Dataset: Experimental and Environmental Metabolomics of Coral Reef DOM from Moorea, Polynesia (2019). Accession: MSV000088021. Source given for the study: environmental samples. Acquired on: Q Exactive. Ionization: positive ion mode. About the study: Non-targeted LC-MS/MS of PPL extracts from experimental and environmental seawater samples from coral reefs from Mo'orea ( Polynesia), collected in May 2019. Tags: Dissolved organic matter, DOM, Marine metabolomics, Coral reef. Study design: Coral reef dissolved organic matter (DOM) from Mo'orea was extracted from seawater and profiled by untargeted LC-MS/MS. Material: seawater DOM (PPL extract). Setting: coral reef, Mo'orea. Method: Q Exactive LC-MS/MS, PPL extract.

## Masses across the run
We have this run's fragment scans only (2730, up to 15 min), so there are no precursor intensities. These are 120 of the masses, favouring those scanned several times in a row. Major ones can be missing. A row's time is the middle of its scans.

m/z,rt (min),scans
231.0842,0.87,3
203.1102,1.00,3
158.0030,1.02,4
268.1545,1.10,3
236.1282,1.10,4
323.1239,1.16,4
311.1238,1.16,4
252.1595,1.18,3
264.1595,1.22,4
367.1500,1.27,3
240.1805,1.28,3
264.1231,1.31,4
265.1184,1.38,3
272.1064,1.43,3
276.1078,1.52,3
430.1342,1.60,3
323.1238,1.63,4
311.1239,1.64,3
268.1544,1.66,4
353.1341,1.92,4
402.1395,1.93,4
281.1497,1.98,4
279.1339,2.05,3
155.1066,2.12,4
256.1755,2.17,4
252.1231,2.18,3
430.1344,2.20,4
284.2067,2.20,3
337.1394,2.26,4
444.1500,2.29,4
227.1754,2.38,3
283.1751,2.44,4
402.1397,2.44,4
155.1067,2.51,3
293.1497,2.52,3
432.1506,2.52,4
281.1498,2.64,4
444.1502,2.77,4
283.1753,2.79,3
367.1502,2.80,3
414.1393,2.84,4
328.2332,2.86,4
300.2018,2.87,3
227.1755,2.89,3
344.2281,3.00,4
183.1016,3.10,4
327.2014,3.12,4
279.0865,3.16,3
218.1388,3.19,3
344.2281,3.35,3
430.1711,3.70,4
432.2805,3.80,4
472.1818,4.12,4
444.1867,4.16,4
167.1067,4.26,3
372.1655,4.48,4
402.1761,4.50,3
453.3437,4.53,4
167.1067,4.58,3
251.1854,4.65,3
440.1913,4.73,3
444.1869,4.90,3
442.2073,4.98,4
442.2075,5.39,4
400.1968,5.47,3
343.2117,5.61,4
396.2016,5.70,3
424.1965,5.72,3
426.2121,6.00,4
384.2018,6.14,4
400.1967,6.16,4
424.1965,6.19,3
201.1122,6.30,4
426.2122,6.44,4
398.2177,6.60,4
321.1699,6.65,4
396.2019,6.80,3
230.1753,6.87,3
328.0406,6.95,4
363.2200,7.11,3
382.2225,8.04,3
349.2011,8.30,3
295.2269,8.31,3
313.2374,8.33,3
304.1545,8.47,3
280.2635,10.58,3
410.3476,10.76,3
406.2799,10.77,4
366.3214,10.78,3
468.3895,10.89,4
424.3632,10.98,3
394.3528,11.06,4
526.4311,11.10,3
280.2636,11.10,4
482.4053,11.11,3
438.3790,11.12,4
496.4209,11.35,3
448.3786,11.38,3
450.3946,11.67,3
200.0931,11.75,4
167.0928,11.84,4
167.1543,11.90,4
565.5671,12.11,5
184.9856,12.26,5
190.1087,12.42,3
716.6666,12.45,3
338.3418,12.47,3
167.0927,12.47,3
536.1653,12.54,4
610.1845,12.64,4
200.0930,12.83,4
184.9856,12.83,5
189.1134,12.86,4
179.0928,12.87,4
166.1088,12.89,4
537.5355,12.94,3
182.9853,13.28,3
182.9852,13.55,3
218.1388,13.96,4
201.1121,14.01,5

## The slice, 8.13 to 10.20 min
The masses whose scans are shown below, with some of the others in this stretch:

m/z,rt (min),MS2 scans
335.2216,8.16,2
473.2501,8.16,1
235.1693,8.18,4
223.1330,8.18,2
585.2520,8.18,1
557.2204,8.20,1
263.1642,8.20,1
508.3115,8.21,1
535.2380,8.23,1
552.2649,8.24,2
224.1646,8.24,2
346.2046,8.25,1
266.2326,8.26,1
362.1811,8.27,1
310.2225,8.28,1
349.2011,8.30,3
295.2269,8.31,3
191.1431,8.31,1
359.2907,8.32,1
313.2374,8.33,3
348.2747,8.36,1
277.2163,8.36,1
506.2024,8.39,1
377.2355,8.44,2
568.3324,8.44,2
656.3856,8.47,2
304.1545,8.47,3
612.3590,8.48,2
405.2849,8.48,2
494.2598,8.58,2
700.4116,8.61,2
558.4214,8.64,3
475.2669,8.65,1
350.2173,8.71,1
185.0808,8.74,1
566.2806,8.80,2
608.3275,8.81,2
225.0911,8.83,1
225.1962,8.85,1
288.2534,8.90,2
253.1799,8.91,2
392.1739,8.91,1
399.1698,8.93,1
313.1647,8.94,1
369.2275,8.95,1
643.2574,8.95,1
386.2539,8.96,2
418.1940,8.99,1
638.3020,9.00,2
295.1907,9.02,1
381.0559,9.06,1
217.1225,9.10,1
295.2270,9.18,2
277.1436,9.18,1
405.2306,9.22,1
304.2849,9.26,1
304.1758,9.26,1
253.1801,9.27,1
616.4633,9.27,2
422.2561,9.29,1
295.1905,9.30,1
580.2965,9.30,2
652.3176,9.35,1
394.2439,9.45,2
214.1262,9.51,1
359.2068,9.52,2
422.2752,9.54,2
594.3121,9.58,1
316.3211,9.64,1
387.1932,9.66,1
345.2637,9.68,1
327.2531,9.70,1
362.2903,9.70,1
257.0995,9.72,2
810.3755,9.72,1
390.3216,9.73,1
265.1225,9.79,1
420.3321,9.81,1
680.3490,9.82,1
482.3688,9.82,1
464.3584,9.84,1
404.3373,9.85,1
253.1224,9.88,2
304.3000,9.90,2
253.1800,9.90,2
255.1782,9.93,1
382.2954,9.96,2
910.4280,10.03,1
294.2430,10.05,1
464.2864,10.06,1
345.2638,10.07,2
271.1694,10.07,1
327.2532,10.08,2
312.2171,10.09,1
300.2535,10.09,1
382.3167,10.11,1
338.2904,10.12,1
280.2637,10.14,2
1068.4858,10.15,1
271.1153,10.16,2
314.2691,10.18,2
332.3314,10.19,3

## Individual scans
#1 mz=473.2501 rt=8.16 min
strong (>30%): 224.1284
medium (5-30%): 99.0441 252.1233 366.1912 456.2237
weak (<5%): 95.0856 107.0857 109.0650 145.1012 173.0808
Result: Ion formula probably C25H38NaO7+. Another ion of the same compound would help confirm this. Some main peaks are unassigned, so the spectrum may be mixed.

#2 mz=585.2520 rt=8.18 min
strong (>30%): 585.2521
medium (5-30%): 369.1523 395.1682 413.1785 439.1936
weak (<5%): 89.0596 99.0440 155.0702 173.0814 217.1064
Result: Likely formula C26H42O13 ([M+Na]+, ion C26H42NaO13+). (p = 0.94).
Fragment ions:
89.0596 C4H9O2+
99.0440 C5H7O2+
155.0702 C8H11O3+
173.0814 C8H13O4+
217.1064 C10H17O5+
369.1523 C16H26NaO8+
395.1682 C18H28NaO8+ (C8H14O5 lost)
413.1785 C18H30NaO9+ (C8H12O4 lost)
439.1936 C20H32NaO9+ (C6H10O4 lost)
585.2521 C26H42NaO13+ (precursor)

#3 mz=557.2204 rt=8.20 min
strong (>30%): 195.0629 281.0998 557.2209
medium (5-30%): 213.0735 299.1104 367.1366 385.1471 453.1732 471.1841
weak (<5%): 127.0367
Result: Likely CC(O)CC(=O)OC(C)CC(=O)OC(C)CC(=O)OC(C)CC(=O)OC(C)CC(=O)OC(C)CC(=O)O (C24H38O13, [M+Na]+). (p = 0.79). Likely class: Carboxylic acids and derivatives.
Chance of each structure for C24H38O13 [M+Na]+:
CC(O)CC(=O)OC(C)CC(=O)OC(C)CC(=O)OC(C)CC(=O)OC(C)CC(=O)OC(C)CC(=O)O: 0.79
other: 0.21
Fragment ions:
195.0629 C8H12NaO4+
213.0735 C8H14NaO5+
281.0998 C12H18NaO6+
299.1104 C12H20NaO7+
367.1366 C16H24NaO8+ (C8H14O5 lost)
385.1471 C16H26NaO9+ (C8H12O4 lost)
453.1732 C20H30NaO10+ (C4H8O3 lost)
471.1841 C20H32NaO11+ (C4H6O2 lost)
557.2209 C24H38NaO13+ (precursor)

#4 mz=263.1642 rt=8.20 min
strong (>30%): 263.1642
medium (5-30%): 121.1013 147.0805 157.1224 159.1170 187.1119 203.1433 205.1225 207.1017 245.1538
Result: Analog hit: parthenolide | C=C1C(=O)OC2C1CCC(C)=CCCC1(C)OC21 | [M+H]+ | delta +14.0157 | +CH2. (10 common, 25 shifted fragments) That gives C16H22O3 ([M+H]+). The scaffold is a hypothesis.
Fragment ions:
121.1013 C9H13+ (C7H10O3 lost)
147.0805 C10H11O+ (C6H12O2 lost)
159.1170 C12H15+ (C4H8O3 lost)
187.1119 C13H15O+ (C3H8O2 lost)
203.1433 C14H19O+ (C2H4O2 lost)
205.1225 C13H17O2+ (C3H6O lost)
245.1538 C16H21O2+ (H2O lost)
263.1642 C16H23O3+ (precursor)

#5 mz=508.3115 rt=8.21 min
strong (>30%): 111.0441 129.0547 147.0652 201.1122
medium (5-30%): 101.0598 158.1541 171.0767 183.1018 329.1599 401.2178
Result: Likely O=C(CCCCC(=O)OCCCCOC(=O)CCCCC(=O)OCCCCO)OCCCCO (C24H42O10, [M+NH4]+). (p = 0.76). Likely class: Carboxylic acids and derivatives.
Chance of each structure for C24H42O10 [M+NH4]+:
O=C(CCCCC(=O)OCCCCOC(=O)CCCCC(=O)OCCCCO)OCCCCO: 0.76
other: 0.24
Fragment ions:
101.0598 C5H9O2+
111.0441 C6H7O2+
129.0547 C6H9O3+
147.0652 C6H11O4+
158.1541 C9H20NO+
183.1018 C10H15O3+
201.1122 C10H17O4+ (*C(=O)CCCCC(=O)OCCCCO)

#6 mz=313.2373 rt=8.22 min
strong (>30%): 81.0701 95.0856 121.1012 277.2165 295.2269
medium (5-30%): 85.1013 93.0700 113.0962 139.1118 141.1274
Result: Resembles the [M+H]+ spectrum of FA 18:2;O (m/z 297.2424); the precursor differs by +O. (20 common, 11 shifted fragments) Ion C18H33O4+, neutral C18H32O4. The formula is firmer than the structure.
Fragment ions:
81.0701 C6H9+
93.0700 C7H9+
95.0856 C7H11+
113.0962 C7H13O+
121.1012 C9H13+ (C9H20O4 lost)
139.1118 C9H15O+ (C9H18O3 lost)
277.2165 C18H29O2+ (2 H2O lost)
295.2269 C18H31O3+ (H2O lost)

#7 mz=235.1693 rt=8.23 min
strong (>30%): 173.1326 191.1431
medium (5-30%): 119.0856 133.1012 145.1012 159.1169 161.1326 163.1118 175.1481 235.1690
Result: Ion formula C15H23O2+; adduct and structure open. (p = 1.00).
Fragment ions:
119.0856 C9H11+ (C6H12O2 lost)
133.1012 C10H13+ (C5H10O2 lost)
145.1012 C11H13+ (C4H10O2 lost)
159.1169 C12H15+ (C3H8O2 lost)
161.1326 C12H17+ (C3H6O2 lost)
163.1118 C11H15O+ (C4H8O lost)
173.1326 C13H17+ (C2H6O2 lost)
175.1481 C13H19+ (C2H4O2 lost)
191.1431 C13H19O+ (C2H4O lost)
235.1690 C15H23O2+ (precursor)

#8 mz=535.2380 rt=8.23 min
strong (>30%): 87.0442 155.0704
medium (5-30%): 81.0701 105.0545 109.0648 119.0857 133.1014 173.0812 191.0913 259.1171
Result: Appears at about the same time as scan 3, and the two masses fit one molecule, C24H38O13, as [M+Na]+ there and [M+H]+ here. Likely CC(O)CC(=O)OC(C)CC(=O)OC(C)CC(=O)OC(C)CC(=O)OC(C)CC(=O)OC(C)CC(=O)O (C24H38O13, [M+H]+). (p = 0.71).
Chance of each structure for C24H38O13 [M+H]+:
CC(O)CC(=O)OC(C)CC(=O)OC(C)CC(=O)OC(C)CC(=O)OC(C)CC(=O)OC(C)CC(=O)O: 0.71
other: 0.29
Fragment ions:
81.0701 C6H9+
87.0442 C4H7O2+
105.0545 C4H9O3+
109.0648 C7H9O+
119.0857 C9H11+
133.1014 C10H13+
155.0704 C8H11O3+
173.0812 C8H13O4+
191.0913 C8H15O5+
259.1171 C12H19O6+

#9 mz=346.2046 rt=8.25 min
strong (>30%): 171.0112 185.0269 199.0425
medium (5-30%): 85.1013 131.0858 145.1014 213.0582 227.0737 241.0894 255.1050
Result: Ion formula probably C17H32NO4S+. (p = 0.75).
Fragment ions:
85.1013 C6H13+
131.0858 C10H11+
145.1014 C11H13+
171.0112 C7H7O3S+
185.0269 C8H9O3S+

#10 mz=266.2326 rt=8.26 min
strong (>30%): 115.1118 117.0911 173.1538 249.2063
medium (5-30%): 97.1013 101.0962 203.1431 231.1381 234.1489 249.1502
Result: Likely formula C13H28O4 ([M+NH4]+, ion C13H32NO4+). (p = 0.98). Likely class: Organooxygen compounds.
Fragment ions:
97.1013 C7H13+
101.0962 C6H13O+
115.1118 C7H15O+
117.0911 C6H13O2+
173.1538 C10H21O2+
249.2063 C13H29O4+ (NH3 lost)

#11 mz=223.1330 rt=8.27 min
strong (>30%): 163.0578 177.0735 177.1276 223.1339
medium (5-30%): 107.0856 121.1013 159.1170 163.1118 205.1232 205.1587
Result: Likely formula C13H18O3 ([M+H]+, ion C13H19O3+). (p = 0.84).
Chance of each structure for C13H18O3 [M+H]+:
2-Hydroxyibuprofen, CC(C(=O)O)c1ccc(CC(C)(C)O)cc1: 0.16
CC12CCC(C3(CCC(=O)O3)C1=O)C2(C)C: 0.04
other: 0.80
Fragment ions:
107.0856 C8H11+ (C5H8O3 lost)
121.1013 C9H13+ (C4H6O3 lost)
159.1170 C12H15+ (CH2O2 + H2O lost)
163.1118 C11H15O+ (C2H4O2 lost)
177.1276 C12H17O+ (CH2O2 lost)
205.1232 C13H17O2+ (H2O lost)
223.1339 C13H19O3+ (precursor)

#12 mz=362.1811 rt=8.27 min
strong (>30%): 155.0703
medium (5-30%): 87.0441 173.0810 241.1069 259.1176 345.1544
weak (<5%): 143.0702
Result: [M+NH4]+ of C16H24O8; best candidate, uncertain: CC1CC(=O)OC(C)CC(=O)OC(C)CC(=O)OC(C)CC(=O)O1. (p = 0.60).
Chance of each structure for C16H24O8 [M+NH4]+:
CC1CC(=O)OC(C)CC(=O)OC(C)CC(=O)OC(C)CC(=O)O1: 0.60
other: 0.40
Fragment ions:
87.0441 C4H7O2+
155.0703 C8H11O3+
173.0810 C8H13O4+ (C8H15NO4 lost)
241.1069 C12H17O5+ (C4H11NO3 lost)
259.1176 C12H19O6+ (C4H9NO2 lost)
345.1544 C16H25O8+ (NH3 lost)

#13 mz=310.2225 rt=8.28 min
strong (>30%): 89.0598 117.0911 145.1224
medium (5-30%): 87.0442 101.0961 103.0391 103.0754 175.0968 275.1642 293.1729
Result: Likely formula C14H28O6 ([M+NH4]+, ion C14H32NO6+). (p = 0.94).
Chance of each structure for C14H28O6 [M+NH4]+:
CCCCOCCOCCOCC(=O)OCCOCC (in silico): 0.08
ethyl 2-[2-[2-(2-butoxyethoxy)ethoxy]ethoxy]acetate, CCCCOCCOCCOCCOCC(=O)OCC: 0.05
other: 0.87
Fragment ions:
87.0442 C4H7O2+
89.0598 C4H9O2+
101.0961 C6H13O+
103.0391 C4H7O3+
103.0754 C5H11O2+
117.0911 C6H13O2+ (C8H19NO4 lost)
145.1224 C8H17O2+ (C6H15NO4 lost)

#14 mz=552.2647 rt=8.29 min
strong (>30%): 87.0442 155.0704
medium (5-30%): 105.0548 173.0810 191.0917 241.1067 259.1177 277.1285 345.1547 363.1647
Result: Comes out with scan 3, and together they fit one molecule, C24H38O13, as [M+Na]+ there and [M+NH4]+ here. Likely CC(O)CC(=O)OC(C)CC(=O)OC(C)CC(=O)OC(C)CC(=O)OC(C)CC(=O)OC(C)CC(=O)O (C24H38O13, [M+NH4]+). (p = 0.74). Likely class: Carboxylic acids and derivatives.
Chance of each structure for C24H38O13 [M+NH4]+:
CC(O)CC(=O)OC(C)CC(=O)OC(C)CC(=O)OC(C)CC(=O)OC(C)CC(=O)OC(C)CC(=O)O: 0.74
other: 0.26
Fragment ions:
87.0442 C4H7O2+
105.0548 C4H9O3+
155.0704 C8H11O3+
173.0810 C8H13O4+
191.0917 C8H15O5+
241.1067 C12H17O5+
259.1177 C12H19O6+
277.1285 C12H21O7+
345.1547 C16H25O8+
363.1647 C16H27O9+ (C8H15NO4 lost)

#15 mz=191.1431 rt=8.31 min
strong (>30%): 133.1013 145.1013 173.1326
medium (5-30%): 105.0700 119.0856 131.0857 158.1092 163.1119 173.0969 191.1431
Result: Ion formula C13H19O+; adduct and structure open. (p = 1.00).
Fragment ions:
105.0700 C8H9+ (C5H10O lost)
119.0856 C9H11+ (C4H8O lost)
131.0857 C10H11+ (C3H8O lost)
133.1013 C10H13+ (C3H6O lost)
145.1013 C11H13+ (C2H6O lost)
158.1092 C12H14+•
163.1119 C11H15O+ (C2H4 lost)
173.1326 C13H17+ (H2O lost)
191.1431 C13H19O+ (precursor)

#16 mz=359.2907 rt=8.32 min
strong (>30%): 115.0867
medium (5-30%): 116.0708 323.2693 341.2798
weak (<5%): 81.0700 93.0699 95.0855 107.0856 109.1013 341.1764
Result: [M+H]+ of C19H38N2O4; a weak lead is 3-hydroxytetradecanoyl ornithine, CCCCCCCCCCCC(O)CC(=O)NC(CCCN)C(=O)O or something close to it. (p = 0.69). Likely class: Carboxylic acids and derivatives.
Fragment ions:
81.0700 C6H9+
93.0699 C7H9+
95.0855 C7H11+
107.0856 C8H11+
115.0867 C5H11N2O+
116.0708 C5H10NO2+
323.2693 C19H35N2O2+ (2 H2O lost)
341.2798 C19H37N2O3+ (H2O lost)

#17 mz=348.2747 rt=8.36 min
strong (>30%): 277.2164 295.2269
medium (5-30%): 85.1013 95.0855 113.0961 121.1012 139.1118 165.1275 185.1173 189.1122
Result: Tentatively the lipid FA 18:1;O3 (C18H34O5, [M+NH4]+). (p = 0.58).
Fragment ions:
85.1013 C6H13+
95.0855 C7H11+
113.0961 C7H13O+
121.1012 C9H13+
139.1118 C9H15O+
165.1275 C11H17O+
185.1173 C10H17O3+
189.1122 C9H17O4+ (C9H21NO lost)
277.2164 C18H29O2+
295.2269 C18H31O3+ (2 H2O + NH3 lost)

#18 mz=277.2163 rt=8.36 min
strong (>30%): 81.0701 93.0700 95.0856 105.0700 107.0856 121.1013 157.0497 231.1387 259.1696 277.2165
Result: Elutes with scan 6, and together they fit one molecule, C18H32O4, as [M+H]+ there and [M+H-2H2O]+ here. The ion is then C18H29O2+.
Fragment ions:
81.0701 C6H9+ (C12H20O2 lost)
93.0700 C7H9+ (C11H20O2 lost)
95.0856 C7H11+ (C11H18O2 lost)
105.0700 C8H9+ (C10H20O2 lost)
107.0856 C8H11+ (C10H18O2 lost)
121.1013 C9H13+ (C9H16O2 lost)
277.2165 C18H29O2+ (precursor)

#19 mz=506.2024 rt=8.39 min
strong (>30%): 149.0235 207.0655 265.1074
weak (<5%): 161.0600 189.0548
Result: Likely formula C25H28O10 ([M+NH4]+, ion C25H32NO10+). (p = 0.96). Likely class: Carboxylic acids and derivatives.
Chance of each structure for C25H28O10 [M+NH4]+:
CC(O)COC(=O)c1ccc(C(=O)OCC(C)OC(=O)c2ccc(C(=O)OCC(C)O)cc2)cc1: 0.06
CC(O)COC(=O)c1ccccc1C(=O)OCC(C)OC(=O)c1ccccc1C(=O)OCC(C)O (in silico): 0.04
other: 0.90
Fragment ions:
149.0235 C8H5O3+
189.0548 C11H9O3+
207.0655 C11H11O4+
265.1074 C14H17O5+

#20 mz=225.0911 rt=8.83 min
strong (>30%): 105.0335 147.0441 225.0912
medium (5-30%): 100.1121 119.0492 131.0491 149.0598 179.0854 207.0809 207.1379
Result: [M+H]+ of C15H12O2; a weak lead is 4-Hydroxychalcone, O=C(C=Cc1ccc(O)cc1)c1ccccc1 or something close to it. (p = 0.64).
Chance of each structure for C15H12O2 [M+H]+:
4-Hydroxychalcone, O=C(C=Cc1ccc(O)cc1)c1ccccc1: 0.22
6-(3-oxo-3-phenylprop-1-enyl)cyclohexa-2,4-dien-1-one, O=C(C=CC1C=CC=CC1=O)c1ccccc1: 0.05
other: 0.73
Fragment ions:
105.0335 C7H5O+ (C8H8O lost)
119.0492 C8H7O+ (C7H6O lost)
131.0491 C9H7O+ (C6H6O lost)
147.0441 C9H7O2+ (C6H6 lost)
149.0598 C9H9O2+ (C6H4 lost)
179.0854 C14H11+ (CH2O2 lost)
207.0809 C15H11O+ (H2O lost)
225.0912 C15H13O2+ (precursor)

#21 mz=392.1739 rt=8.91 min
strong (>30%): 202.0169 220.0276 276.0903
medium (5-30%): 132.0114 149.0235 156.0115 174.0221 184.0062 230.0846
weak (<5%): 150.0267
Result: Likely formula C17H29NO7S ([M+H]+, ion C17H30NO7S+). (p = 0.97). Likely class: Carboxylic acids and derivatives.
Fragment ions:
132.0114 C4H6NO2S+
149.0235 C8H5O3+
156.0115 C6H6NO2S+
174.0221 C6H8NO3S+
184.0062 C7H6NO3S+
202.0169 C7H8NO4S+ (C10H22O3 lost)
220.0276 C7H10NO5S+ (C10H20O2 lost)
230.0846 C10H16NO3S+ (C7H14O4 lost)
276.0903 C11H18NO5S+ (C6H12O2 lost)

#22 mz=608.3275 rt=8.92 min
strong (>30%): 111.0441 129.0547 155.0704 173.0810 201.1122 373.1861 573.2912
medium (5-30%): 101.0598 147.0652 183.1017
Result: Likely formula C28H46O13 ([M+NH4]+, ion C28H50NO13+). (p = 0.98). Likely class: Carboxylic acids and derivatives.
Chance of each structure for C28H46O13 [M+NH4]+:
O=C(O)CCCCC(=O)OCCCCOC(=O)CCCCC(=O)OCCCCOC(=O)CCCCC(=O)OCCO (in silico): 0.19
other: 0.81
Fragment ions:
101.0598 C5H9O2+
111.0441 C6H7O2+
129.0547 C6H9O3+
147.0652 C6H11O4+
155.0704 C8H11O3+
173.0810 C8H13O4+
183.1017 C10H15O3+
201.1122 C10H17O4+
373.1861 C18H29O8+
573.2912 C28H45O12+ (H2O + NH3 lost)

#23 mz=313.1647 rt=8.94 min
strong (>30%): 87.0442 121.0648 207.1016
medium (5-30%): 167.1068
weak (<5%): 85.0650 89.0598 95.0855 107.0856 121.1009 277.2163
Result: Likely formula C16H24O6 ([M+H]+, ion C16H25O6+). (p = 0.96).
Chance of each structure for C16H24O6 [M+H]+:
COc1ccc(CCC(=O)OCCOCCOCCO)cc1 (in silico): 0.13
other: 0.87
Fragment ions:
87.0442 C4H7O2+
121.0648 C8H9O+ (C8H16O5 lost)
167.1068 C10H15O2+ (C6H10O4 lost)
207.1016 C12H15O3+ (C4H10O3 lost)

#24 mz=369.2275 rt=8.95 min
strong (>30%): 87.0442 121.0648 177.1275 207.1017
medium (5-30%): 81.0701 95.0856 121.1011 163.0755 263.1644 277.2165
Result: [M+H]+ of C20H32O6; best candidate, uncertain: Cc1cc(CCC(=O)OCCOCCOCCO)cc(C(C)(C)C)c1O. (p = 0.56).
Chance of each structure for C20H32O6 [M+H]+:
Cc1cc(CCC(=O)OCCOCCOCCO)cc(C(C)(C)C)c1O: 0.56
other: 0.44
Fragment ions:
81.0701 C6H9+
87.0442 C4H7O2+
95.0856 C7H11+
121.0648 C8H9O+
121.1011 C9H13+
163.0755 C10H11O2+
177.1275 C12H17O+ (C8H16O5 lost)
207.1017 C12H15O3+ (C8H18O3 lost)
263.1644 C16H23O3+ (C4H10O3 lost)
277.2165 C18H29O2+ (C2H4O4 lost)

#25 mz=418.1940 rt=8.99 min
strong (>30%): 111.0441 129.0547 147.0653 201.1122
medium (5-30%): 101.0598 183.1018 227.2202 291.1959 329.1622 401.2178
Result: By mass alone: 147.0653 C6H11O4+, 129.0547 C6H9O3+, 111.0441 C6H7O2+, 101.0598 C5H9O2+.

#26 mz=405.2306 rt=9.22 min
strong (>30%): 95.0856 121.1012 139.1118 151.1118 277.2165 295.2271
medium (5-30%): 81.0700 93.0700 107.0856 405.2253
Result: Tentative formulas, best first: C20H37O6S+, score 0.60. If right, neutral C20H36O6S, [M+H]+. Under C20H37O6S+: assigned ions: 295.2271 C18H31O3+, 277.2165 C18H29O2+, 151.1118 C10H15O+, 139.1118 C9H15O+, 121.1012 C9H13+, 107.0856 C8H11+, 95.0856 C7H11+, 93.0700 C7H9+, 81.0700 C6H9+.

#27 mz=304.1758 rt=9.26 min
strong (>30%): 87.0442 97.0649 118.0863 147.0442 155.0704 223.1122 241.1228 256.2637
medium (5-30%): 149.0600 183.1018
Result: Ion formula probably C14H26NO6+. (p = 0.54).
Fragment ions:
87.0442 C4H7O2+
97.0649 C6H9O+
118.0863 C5H12NO2+ (C9H14O4 lost)
147.0442 C9H7O2+
149.0600 C9H9O2+
155.0704 C8H11O3+ (C6H15NO3 lost)
183.1018 C10H15O3+ (C4H11NO3 lost)

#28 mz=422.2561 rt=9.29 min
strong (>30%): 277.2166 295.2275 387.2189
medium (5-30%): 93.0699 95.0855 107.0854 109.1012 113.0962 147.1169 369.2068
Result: Neutral losses: H2O + NH3 to 387.2189. By mass alone: 147.1169 C11H15+, 113.0962 C7H13O+, 109.1012 C8H13+, 107.0854 C8H11+, 95.0855 C7H11+, 93.0699 C7H9+.

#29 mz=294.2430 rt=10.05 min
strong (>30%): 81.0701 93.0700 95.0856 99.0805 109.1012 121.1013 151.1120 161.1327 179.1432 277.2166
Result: Ion formula C18H32NO2+; adduct and structure open. (p = 0.99).
Fragment ions:
81.0701 C6H9+
93.0700 C7H9+
95.0856 C7H11+ (C11H21NO2 lost)
99.0805 C6H11O+ (C12H21NO lost)
109.1012 C8H13+ (C10H19NO2 lost)
121.1013 C9H13+ (C9H19NO2 lost)
151.1120 C10H15O+ (C8H17NO lost)
161.1327 C12H17+ (C6H15NO2 lost)
179.1432 C12H19O+ (C6H13NO lost)
277.2166 C18H29O2+ (NH3 lost)

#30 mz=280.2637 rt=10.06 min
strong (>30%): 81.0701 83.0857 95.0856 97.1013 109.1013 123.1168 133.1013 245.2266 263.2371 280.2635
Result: Ion formula C18H34NO+; adduct and structure open. (p = 0.99). Likely class: Fatty Acyls.
Fragment ions:
81.0701 C6H9+ (C12H25NO lost)
83.0857 C6H11+ (C12H23NO lost)
95.0856 C7H11+ (C11H23NO lost)
97.1013 C7H13+ (C11H21NO lost)
109.1013 C8H13+ (C10H21NO lost)
123.1168 C9H15+ (C9H19NO lost)
133.1013 C10H13+
245.2266 C18H29+ (H2O + NH3 lost)
263.2371 C18H31O+ (NH3 lost)
280.2635 C18H34NO+ (precursor)

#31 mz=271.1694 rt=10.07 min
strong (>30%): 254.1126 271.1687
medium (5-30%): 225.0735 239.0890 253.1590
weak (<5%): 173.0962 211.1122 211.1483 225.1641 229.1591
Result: Ion formula C18H23O2+; adduct and structure open.

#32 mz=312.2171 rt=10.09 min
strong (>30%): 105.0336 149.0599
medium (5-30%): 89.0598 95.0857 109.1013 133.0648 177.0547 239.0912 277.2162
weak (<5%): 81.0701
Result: Likely formula C17H26O4 ([M+NH4]+, ion C17H30NO4+). (p = 0.92).
Fragment ions:
81.0701 C6H9+
95.0857 C7H11+
105.0336 C7H5O+
109.1013 C8H13+
133.0648 C9H9O+
149.0599 C9H9O2+

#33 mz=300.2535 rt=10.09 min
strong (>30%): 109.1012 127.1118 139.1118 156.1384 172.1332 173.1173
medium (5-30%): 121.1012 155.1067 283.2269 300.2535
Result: Ion formula C17H34NO3+; adduct and structure open. (p = 0.99).
Fragment ions:
109.1012 C8H13+ (C9H21NO3 lost)
121.1012 C9H13+
127.1118 C8H15O+ (C9H19NO2 lost)
139.1118 C9H15O+ (C8H19NO2 lost)
155.1067 C9H15O2+ (C8H19NO lost)
156.1384 C9H18NO+ (C8H16O2 lost)
172.1332 C9H18NO2+ (C8H16O lost)
173.1173 C9H17O3+ (C8H17N lost)
283.2269 C17H31O3+ (NH3 lost)
300.2535 C17H34NO3+ (precursor)

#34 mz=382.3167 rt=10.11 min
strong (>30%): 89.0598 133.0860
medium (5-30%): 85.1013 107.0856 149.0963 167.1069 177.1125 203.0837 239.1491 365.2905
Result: Likely formula C19H40O6 ([M+NH4]+, ion C19H44NO6+). (p = 0.96). Likely class: Organooxygen compounds.
Chance of each structure for C19H40O6 [M+NH4]+:
3,6,9,12,15-Pentaoxatetracosan-1-ol, CCCCCCCCCOCCOCCOCCOCCOCCO: 0.18
other: 0.82
Fragment ions:
85.1013 C6H13+
89.0598 C4H9O2+
107.0856 C8H11+
133.0860 C6H13O3+
149.0963 C10H13O+
167.1069 C10H15O2+
177.1125 C8H17O4+
239.1491 C10H23O6+ (C9H21N lost)
365.2905 C19H41O6+ (NH3 lost)

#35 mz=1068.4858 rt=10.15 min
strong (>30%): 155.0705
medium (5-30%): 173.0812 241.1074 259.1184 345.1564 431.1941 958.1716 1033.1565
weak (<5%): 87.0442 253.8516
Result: Likely formula C48H74O25 ([M+NH4]+, ion C48H78NO25+). (p = 0.89). Likely class: Carboxylic acids and derivatives.
Chance of each structure for C48H74O25 [M+NH4]+:
CC(O)CC(=O)OC(C)CC(=O)OC(C)CC(=O)OC(C)CC(=O)OC(C)CC(=O)OC(C)CC(=O)OC(C)CC(=O)OC(C)CC(=O)OC(C)CC(=O)OC(C)CC(=O)OC(C)CC(=O)OC(C)CC(=O)O (in silico): 0.21
other: 0.79
Fragment ions:
155.0705 C8H11O3+
173.0812 C8H13O4+
241.1074 C12H17O5+
259.1184 C12H19O6+

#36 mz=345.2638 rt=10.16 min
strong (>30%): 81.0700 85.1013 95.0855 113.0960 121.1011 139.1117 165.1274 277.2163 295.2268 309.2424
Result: Tentatively the lipid FA 18:1;O3 methyl ester (C19H36O5, [M+H]+). (p = 0.54).
Fragment ions:
81.0700 C6H9+
85.1013 C6H13+
95.0855 C7H11+
113.0960 C7H13O+
121.1011 C9H13+
139.1117 C9H15O+
165.1274 C11H17O+
277.2163 C18H29O2+
295.2268 C18H31O3+
309.2424 C19H33O3+ (2 H2O lost)

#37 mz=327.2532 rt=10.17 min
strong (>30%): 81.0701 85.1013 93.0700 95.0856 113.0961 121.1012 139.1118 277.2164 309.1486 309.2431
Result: Comes out with scan 36, and together they fit one molecule, C19H36O5, as [M+H]+ there and [M+H-H2O]+ here. That would make the ion C19H35O4+.
Fragment ions:
81.0701 C6H9+
85.1013 C6H13+
93.0700 C7H9+
95.0856 C7H11+
113.0961 C7H13O+
121.1012 C9H13+
139.1118 C9H15O+ (C10H20O3 lost)
277.2164 C18H29O2+
309.2431 C19H33O3+ (H2O lost)

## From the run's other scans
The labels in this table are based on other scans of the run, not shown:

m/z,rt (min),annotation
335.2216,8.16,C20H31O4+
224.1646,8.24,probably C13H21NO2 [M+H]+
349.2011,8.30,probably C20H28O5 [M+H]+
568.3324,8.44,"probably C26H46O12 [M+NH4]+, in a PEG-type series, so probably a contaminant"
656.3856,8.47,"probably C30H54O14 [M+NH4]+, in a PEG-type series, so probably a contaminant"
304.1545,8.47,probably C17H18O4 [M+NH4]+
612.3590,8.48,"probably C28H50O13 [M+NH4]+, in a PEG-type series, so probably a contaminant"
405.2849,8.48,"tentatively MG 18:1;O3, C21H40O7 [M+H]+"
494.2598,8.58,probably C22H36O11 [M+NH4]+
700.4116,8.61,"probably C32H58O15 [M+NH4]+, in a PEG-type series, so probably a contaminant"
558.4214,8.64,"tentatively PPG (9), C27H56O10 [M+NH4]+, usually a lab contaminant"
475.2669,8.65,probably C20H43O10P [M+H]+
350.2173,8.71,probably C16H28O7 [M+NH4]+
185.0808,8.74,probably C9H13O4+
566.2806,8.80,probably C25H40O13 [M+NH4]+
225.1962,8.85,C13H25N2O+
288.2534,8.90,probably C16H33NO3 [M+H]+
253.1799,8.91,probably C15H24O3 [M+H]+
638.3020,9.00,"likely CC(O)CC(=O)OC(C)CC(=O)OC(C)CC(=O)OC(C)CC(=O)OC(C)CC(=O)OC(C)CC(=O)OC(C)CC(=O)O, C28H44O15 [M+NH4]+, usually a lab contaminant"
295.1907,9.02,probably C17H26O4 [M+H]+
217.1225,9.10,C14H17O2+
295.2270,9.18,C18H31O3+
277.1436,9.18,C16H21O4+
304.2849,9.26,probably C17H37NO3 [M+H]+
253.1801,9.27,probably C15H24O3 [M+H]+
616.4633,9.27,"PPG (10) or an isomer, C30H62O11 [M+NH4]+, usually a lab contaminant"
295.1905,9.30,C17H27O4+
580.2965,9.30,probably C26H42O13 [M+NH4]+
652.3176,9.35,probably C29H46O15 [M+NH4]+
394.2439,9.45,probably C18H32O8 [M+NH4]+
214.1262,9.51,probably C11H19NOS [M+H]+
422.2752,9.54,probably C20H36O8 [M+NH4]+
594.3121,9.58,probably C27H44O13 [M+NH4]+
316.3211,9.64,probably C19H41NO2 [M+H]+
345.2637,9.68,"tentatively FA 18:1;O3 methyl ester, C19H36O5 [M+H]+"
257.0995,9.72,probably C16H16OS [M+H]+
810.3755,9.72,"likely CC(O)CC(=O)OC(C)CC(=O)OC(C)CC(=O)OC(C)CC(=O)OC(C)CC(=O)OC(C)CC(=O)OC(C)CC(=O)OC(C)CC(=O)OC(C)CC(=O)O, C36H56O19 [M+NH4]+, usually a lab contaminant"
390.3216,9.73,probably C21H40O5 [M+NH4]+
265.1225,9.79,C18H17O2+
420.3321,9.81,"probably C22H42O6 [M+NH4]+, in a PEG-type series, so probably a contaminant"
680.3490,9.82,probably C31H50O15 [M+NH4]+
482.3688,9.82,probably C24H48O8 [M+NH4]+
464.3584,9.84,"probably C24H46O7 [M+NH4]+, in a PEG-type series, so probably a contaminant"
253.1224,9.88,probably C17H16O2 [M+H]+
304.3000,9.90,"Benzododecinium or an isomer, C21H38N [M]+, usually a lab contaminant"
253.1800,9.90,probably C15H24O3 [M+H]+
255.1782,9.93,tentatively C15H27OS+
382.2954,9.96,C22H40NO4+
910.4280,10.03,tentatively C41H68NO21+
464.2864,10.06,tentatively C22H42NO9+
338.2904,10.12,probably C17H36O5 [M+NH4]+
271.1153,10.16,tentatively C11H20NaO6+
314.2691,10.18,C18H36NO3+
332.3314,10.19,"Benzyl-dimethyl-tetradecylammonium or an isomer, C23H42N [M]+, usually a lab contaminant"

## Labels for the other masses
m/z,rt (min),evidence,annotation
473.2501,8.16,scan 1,tentatively C25H38NaO7+ (the spectrum may be mixed)
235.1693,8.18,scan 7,C15H23O2+
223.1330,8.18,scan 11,probably C13H18O3 [M+H]+
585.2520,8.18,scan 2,probably C26H42O13 [M+Na]+
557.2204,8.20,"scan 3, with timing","probably [M+Na]+ of the molecule that gives 535.2380 (C24H38O13), usually a lab contaminant"
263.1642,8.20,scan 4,probably C16H22O3 [M+H]+
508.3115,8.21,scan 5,"likely O=C(CCCCC(=O)OCCCCOC(=O)CCCCC(=O)OCCCCO)OCCCCO, C24H42O10 [M+NH4]+, usually a lab contaminant"
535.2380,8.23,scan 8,"likely CC(O)CC(=O)OC(C)CC(=O)OC(C)CC(=O)OC(C)CC(=O)OC(C)CC(=O)OC(C)CC(=O)O, C24H38O13 [M+H]+, usually a lab contaminant"
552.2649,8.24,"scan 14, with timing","probably [M+NH4]+ of the molecule that gives 535.2380 (C24H38O13), usually a lab contaminant"
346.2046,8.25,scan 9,tentatively C17H32NO4S+
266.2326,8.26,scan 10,probably C13H28O4 [M+NH4]+
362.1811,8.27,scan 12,"tentatively CC1CC(=O)OC(C)CC(=O)OC(C)CC(=O)OC(C)CC(=O)O1, C16H24O8 [M+NH4]+"
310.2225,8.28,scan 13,probably C14H28O6 [M+NH4]+
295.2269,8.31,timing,probably [M+H-2H2O]+ of the molecule that gives 348.2747 (tentatively FA 18:1;O3)
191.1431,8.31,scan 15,C13H19O+
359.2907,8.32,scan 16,"tentatively 3-hydroxytetradecanoyl ornithine or an isomer, C19H38N2O4 [M+H]+"
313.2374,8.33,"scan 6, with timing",probably [M+H-H2O]+ of the molecule that gives 348.2747 (tentatively FA 18:1;O3)
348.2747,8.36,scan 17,"tentatively FA 18:1;O3, C18H34O5 [M+NH4]+"
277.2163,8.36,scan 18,C18H29O2+
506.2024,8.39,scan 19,probably C25H28O10 [M+NH4]+
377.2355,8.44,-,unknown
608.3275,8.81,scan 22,probably C28H46O13 [M+NH4]+
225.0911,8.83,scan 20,"tentatively 4-Hydroxychalcone or an isomer, C15H12O2 [M+H]+"
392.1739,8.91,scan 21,probably C17H29NO7S [M+H]+
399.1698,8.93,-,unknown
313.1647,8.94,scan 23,probably C16H24O6 [M+H]+
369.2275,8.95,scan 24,"tentatively Cc1cc(CCC(=O)OCCOCCOCCO)cc(C(C)(C)C)c1O, C20H32O6 [M+H]+, usually a lab contaminant"
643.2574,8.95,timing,"probably [M+Na]+ of the molecule that gives 638.3020 (C28H44O15), usually a lab contaminant"
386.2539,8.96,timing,"probably [M+NH4]+ of the molecule that gives 369.2275 (tentatively Cc1cc(CCC(=O)OCCOCCOCCO)cc(C(C)(C)C)c1O), usually a lab contaminant"
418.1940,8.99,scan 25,unknown
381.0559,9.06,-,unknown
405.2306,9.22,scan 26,unknown
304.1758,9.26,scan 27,tentatively C14H26NO6+
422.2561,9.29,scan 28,unknown
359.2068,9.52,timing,probably [M+H-H2O]+ of the molecule that gives 394.2439 (C18H32O8)
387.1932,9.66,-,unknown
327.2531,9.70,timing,probably [M+H-H2O]+ of the molecule that gives 345.2637 (tentatively FA 18:1;O3 methyl ester)
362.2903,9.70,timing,probably [M+NH4]+ of the molecule that gives 345.2637 (tentatively FA 18:1;O3 methyl ester)
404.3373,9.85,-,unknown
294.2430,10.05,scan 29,C18H32NO2+
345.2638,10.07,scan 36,"tentatively FA 18:1;O3 methyl ester, C19H36O5 [M+H]+"
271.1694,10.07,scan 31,probably C18H23O2+
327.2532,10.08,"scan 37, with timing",probably [M+H-H2O]+ of the molecule that gives 345.2638 (tentatively FA 18:1;O3 methyl ester)
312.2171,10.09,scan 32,probably C17H26O4 [M+NH4]+
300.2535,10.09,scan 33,C17H34NO3+
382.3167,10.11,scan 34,probably C19H40O6 [M+NH4]+
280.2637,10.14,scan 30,C18H34NO+
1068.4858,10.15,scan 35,probably C48H74O25 [M+NH4]+

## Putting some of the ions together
- At 8.23 min, 3 masses probably come from one molecule, likely CC(O)CC(=O)OC(C)CC(=O)OC(C)CC(=O)OC(C)CC(=O)OC(C)CC(=O)OC(C)CC(=O)O (C24H38O13), usually a lab contaminant: 535.2380 [M+H]+, 557.2204 [M+Na]+ and 552.2649 [M+NH4]+.
- At 8.36 min, 3 masses probably come from one molecule, tentatively FA 18:1;O3 (C18H34O5): 348.2747 [M+NH4]+, 313.2374 [M+H-H2O]+ and 295.2269 [M+H-2H2O]+.
- At 8.95 min, 2 masses probably come from one molecule, tentatively Cc1cc(CCC(=O)OCCOCCOCCO)cc(C(C)(C)C)c1O (C20H32O6), usually a lab contaminant: 369.2275 [M+H]+ and 386.2539 [M+NH4]+.
- At 9.00 min, 2 masses probably come from one molecule, likely CC(O)CC(=O)OC(C)CC(=O)OC(C)CC(=O)OC(C)CC(=O)OC(C)CC(=O)OC(C)CC(=O)OC(C)CC(=O)O (C28H44O15), usually a lab contaminant: 638.3020 [M+NH4]+ and 643.2574 [M+Na]+.
- At 9.45 min, 2 masses probably come from one molecule, C18H32O8: 394.2439 [M+NH4]+ and 359.2068 [M+H-H2O]+.
- At 9.68 min, 3 masses probably come from one molecule, tentatively FA 18:1;O3 methyl ester (C19H36O5): 345.2637 [M+H]+, 362.2903 [M+NH4]+ and 327.2531 [M+H-H2O]+.
- At 10.07 min, 2 masses probably come from one molecule, tentatively FA 18:1;O3 methyl ester (C19H36O5): 345.2638 [M+H]+ and 327.2532 [M+H-H2O]+.